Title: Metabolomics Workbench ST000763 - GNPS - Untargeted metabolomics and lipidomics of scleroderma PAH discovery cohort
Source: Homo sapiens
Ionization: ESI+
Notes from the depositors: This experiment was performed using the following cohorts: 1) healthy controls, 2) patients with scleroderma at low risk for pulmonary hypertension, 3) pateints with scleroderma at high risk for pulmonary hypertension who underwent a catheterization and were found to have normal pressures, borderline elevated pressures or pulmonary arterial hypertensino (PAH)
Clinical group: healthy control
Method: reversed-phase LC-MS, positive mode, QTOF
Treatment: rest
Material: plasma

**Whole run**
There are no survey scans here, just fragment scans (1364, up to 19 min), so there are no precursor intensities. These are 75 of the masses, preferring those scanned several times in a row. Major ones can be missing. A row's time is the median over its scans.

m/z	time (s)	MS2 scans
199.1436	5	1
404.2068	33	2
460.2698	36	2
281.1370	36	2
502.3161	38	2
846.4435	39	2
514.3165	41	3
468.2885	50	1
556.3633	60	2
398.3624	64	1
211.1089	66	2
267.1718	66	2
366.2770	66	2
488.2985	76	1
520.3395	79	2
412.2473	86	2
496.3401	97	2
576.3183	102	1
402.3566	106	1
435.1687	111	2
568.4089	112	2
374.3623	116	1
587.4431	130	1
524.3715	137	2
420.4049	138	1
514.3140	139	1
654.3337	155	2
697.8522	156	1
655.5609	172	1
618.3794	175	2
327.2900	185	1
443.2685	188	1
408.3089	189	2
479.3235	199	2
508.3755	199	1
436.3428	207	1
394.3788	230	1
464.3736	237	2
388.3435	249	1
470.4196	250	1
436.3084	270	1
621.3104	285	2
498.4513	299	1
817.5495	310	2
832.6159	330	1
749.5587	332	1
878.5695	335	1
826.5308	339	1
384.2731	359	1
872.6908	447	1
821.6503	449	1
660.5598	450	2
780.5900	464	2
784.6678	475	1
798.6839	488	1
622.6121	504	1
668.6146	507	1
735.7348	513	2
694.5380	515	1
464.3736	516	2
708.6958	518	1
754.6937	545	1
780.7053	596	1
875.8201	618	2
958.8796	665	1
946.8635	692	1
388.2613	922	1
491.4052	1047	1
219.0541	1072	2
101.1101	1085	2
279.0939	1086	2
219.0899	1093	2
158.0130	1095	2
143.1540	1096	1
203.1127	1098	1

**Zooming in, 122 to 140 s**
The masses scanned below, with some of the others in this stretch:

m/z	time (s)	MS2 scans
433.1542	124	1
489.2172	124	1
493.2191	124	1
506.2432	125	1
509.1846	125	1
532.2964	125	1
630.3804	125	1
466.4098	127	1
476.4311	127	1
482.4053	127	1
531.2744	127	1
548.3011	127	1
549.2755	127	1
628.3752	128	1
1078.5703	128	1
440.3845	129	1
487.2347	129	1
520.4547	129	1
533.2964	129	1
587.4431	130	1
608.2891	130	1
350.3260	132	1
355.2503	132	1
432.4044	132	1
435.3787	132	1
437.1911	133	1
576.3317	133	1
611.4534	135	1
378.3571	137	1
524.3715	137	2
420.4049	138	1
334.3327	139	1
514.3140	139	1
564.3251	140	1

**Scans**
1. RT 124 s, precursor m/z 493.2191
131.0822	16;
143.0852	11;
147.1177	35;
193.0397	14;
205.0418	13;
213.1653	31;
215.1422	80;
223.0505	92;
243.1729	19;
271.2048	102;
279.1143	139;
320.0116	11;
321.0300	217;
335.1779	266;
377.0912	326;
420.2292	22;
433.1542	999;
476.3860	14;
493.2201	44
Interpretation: Tentative formulas, best first: C25H34KN4O4+, score 0.49. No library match.

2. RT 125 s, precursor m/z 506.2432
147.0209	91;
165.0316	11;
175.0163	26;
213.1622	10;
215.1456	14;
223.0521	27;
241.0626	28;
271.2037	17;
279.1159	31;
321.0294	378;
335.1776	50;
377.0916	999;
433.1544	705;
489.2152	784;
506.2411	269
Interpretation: Ion C23H42NO7P2+, likely [M+NH4]+ of C23H38O7P2; structure open. (p = 0.81).
Candidates for C23H38O7P2 [M+NH4]+, with the chance of each:
CC(C)(C)c1cc(C(C)(C)C)c(OP2OCC3(CO2)COP(=O)(O)OC3)c(C(C)(C)C)c1 (in silico), p=0.18
not listed, p=0.82
Assigned peaks:
506.2411: precursor
489.2152: C23H39O7P2+ (loss of NH3)
433.1544: C19H31O7P2+ (loss of C4H11N)
377.0916: C15H23O7P2+ (loss of C8H19N)
321.0294: C11H15O7P2+ (loss of C12H27N)
147.0209: C5H8O3P+

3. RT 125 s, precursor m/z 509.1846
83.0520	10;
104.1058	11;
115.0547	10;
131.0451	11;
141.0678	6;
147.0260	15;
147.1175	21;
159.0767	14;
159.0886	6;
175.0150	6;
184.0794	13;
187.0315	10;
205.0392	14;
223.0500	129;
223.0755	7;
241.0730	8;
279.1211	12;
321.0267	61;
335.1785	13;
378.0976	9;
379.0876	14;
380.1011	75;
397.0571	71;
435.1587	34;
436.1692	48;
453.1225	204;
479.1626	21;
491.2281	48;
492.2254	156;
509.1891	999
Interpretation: Mass differences fit C4H8 to 453.1225. Low-mass fragments fit 159.0767 C6H11N2O3+, 147.1175 C11H15+, 115.0547 C9H7+. Formula: undetermined. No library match.

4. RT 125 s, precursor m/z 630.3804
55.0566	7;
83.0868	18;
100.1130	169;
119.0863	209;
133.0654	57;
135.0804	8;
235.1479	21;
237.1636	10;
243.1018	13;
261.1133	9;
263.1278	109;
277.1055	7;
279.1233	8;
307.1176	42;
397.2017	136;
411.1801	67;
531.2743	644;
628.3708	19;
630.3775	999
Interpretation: Low-mass fragments fit 119.0863 C9H11+, 100.1130 C6H14N+. Tentative formulas, best first: C39H52NO6+, score 0.13. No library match.

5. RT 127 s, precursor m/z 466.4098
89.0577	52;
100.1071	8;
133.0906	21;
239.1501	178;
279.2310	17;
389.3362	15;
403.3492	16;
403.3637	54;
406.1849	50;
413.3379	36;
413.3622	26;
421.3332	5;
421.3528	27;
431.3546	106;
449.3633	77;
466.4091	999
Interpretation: Ion formula probably C25H56NO6+. The call may need more than this one scan.

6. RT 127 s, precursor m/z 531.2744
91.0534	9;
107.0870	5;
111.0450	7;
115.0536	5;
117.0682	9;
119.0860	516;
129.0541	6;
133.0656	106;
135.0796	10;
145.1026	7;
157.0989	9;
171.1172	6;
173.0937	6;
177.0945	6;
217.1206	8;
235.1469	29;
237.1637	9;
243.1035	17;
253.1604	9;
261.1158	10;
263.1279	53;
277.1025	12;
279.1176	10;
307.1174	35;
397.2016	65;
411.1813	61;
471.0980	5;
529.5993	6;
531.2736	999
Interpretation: Ion formula probably C33H39O6+. Another ion of the same compound would help confirm this. (p = 0.88).
Assigned peaks:
531.2736: precursor
411.1813: C24H27O6+ (loss of C9H12)
397.2016: C24H29O5+ (loss of C9H10O)
307.1174: C16H19O6+
263.1279: C15H19O4+
133.0656: C9H9O+
119.0860: C9H11+

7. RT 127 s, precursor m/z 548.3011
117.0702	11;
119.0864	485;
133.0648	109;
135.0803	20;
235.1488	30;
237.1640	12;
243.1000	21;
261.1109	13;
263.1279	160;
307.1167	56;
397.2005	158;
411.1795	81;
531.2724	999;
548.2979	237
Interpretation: Ion C33H42NO6+, likely [M+NH4]+ of C33H38O6; structure open. (p = 0.90).
Assigned peaks:
548.2979: precursor
531.2724: C33H39O6+ (loss of NH3)
411.1795: C24H27O6+ (loss of C9H15N)
397.2005: C24H29O5+ (loss of C9H13NO)
307.1167: C16H19O6+
263.1279: C15H19O4+
133.0648: C9H9O+
119.0864: C9H11+

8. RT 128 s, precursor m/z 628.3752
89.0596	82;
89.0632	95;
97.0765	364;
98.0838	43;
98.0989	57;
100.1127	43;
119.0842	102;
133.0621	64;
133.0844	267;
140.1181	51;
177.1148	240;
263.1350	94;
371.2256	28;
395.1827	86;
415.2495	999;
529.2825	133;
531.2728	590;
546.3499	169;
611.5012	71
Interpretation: Low-mass fragments fit 140.1181 C7H14N3+, 97.0765 C5H9N2+, 89.0596 C4H9O2+. Formula: undetermined. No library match.

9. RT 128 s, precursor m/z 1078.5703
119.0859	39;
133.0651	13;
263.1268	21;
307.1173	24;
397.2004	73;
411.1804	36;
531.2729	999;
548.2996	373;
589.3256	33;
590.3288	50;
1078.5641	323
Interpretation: Comes out with scan 7, and together they fit one molecule, C33H38O6, as [M+NH4]+ there and [2M+NH4]+ here. The ion is then C66H80NO12+.

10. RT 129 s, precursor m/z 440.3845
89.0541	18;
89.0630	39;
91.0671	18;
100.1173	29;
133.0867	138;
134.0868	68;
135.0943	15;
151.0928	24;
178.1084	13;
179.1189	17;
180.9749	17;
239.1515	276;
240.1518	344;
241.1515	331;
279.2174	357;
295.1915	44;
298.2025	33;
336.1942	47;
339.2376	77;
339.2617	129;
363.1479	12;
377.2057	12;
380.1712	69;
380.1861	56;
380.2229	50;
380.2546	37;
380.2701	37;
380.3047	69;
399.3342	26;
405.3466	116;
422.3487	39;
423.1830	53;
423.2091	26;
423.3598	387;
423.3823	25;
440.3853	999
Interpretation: Mass differences fit NH3 to 423.3598, H2O + NH3 to 405.3466. Low-mass fragments fit 133.0867 C6H13O3+. Formula: undetermined. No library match.

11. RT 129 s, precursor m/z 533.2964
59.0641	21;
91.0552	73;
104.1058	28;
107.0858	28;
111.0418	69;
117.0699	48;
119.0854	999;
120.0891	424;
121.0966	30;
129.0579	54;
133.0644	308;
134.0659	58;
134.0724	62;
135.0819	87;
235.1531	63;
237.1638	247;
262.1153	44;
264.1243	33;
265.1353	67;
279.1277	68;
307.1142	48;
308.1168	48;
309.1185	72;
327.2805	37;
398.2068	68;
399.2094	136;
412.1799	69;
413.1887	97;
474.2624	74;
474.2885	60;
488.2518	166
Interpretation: Low-mass fragments fit 119.0854 C9H11+, 91.0552 C7H7+. Formula: undetermined. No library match.

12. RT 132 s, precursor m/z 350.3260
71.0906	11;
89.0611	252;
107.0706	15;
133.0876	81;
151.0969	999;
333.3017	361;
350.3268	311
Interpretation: Tentatively 2-[2-(2-tridecoxyethoxy)ethoxy]ethanol, CCCCCCCCCCCCCOCCOCCOCCO or a related isomer (C19H40O4, [M+NH4]+). (p = 0.51). Class: Organooxygen compounds.
Assigned peaks:
350.3268: precursor
333.3017: C19H41O4+ (loss of NH3)
151.0969: C6H15O4+ (loss of C13H29N)

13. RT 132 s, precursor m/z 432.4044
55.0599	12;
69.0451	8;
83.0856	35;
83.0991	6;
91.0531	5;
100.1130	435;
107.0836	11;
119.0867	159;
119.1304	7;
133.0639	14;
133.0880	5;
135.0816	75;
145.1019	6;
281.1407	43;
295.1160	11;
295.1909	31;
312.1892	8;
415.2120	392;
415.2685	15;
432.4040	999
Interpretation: Ion formula probably C25H54NO4+. (p = 0.58).
Assigned peaks:
432.4040: precursor
135.0816: C9H11O+
119.0867: C9H11+
100.1130: C6H14N+
83.0856: C6H11+

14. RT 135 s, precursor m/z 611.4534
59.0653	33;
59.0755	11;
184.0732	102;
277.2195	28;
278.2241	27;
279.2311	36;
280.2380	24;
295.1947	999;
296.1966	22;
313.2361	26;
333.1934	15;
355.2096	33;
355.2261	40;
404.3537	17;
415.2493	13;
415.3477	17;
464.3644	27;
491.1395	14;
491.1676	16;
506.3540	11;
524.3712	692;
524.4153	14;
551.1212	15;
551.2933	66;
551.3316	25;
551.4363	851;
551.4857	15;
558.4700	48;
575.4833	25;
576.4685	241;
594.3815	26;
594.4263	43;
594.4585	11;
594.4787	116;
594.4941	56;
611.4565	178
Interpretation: Mass differences fit C2H4O2 to 551.4363. Tentative formulas, best first: C36H59N4O4+, score 0.28. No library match.

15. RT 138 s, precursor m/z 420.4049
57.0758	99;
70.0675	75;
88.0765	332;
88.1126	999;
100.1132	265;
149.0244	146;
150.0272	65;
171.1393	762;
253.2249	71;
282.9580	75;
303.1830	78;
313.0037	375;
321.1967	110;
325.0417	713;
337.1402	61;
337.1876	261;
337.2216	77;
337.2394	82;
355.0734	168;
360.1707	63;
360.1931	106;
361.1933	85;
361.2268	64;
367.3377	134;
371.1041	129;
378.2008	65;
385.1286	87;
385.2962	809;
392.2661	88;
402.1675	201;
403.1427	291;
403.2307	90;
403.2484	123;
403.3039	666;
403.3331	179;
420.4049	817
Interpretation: Low-mass fragments fit 171.1393 C10H19O2+, 100.1132 C6H14N+, 88.1126 C5H14N+, 88.0765 C4H10NO+. Formula: undetermined. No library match.

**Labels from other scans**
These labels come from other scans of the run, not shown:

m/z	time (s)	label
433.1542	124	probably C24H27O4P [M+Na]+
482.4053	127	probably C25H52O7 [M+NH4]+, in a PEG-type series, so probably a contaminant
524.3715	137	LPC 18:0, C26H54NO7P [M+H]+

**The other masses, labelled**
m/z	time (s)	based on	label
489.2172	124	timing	probably [M+H]+ of the molecule that gives 506.2432 (C23H38O7P2)
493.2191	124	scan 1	unknown
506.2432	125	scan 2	probably C23H38O7P2 [M+NH4]+
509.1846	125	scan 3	unknown
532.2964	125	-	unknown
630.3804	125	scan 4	unknown
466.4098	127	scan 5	tentatively C25H56NO6+
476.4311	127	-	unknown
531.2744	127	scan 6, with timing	probably [M+H]+ of the molecule that gives 548.3011 (C33H38O6)
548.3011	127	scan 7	probably C33H38O6 [M+NH4]+
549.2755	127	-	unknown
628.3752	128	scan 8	unknown
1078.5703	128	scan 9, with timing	probably [2M+NH4]+ of the molecule that gives 548.3011 (C33H38O6)
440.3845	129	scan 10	unknown
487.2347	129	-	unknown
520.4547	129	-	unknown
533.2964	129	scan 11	unknown
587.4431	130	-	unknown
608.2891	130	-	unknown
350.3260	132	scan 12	tentatively 2-[2-(2-tridecoxyethoxy)ethoxy]ethanol or an isomer, C19H40O4 [M+NH4]+, usually a lab contaminant
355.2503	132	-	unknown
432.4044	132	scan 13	tentatively C25H54NO4+
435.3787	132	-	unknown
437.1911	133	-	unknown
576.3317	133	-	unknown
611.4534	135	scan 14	unknown
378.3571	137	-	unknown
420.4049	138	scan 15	unknown
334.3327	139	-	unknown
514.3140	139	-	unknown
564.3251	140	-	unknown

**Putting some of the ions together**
- At 125 s, 2 masses probably come from one molecule, C23H38O7P2: 506.2432 [M+NH4]+ and 489.2172 [M+H]+.
- At 127 s, 3 masses probably come from one molecule, C33H38O6: 548.3011 [M+NH4]+, 531.2744 [M+H]+ and 1078.5703 [2M+NH4]+.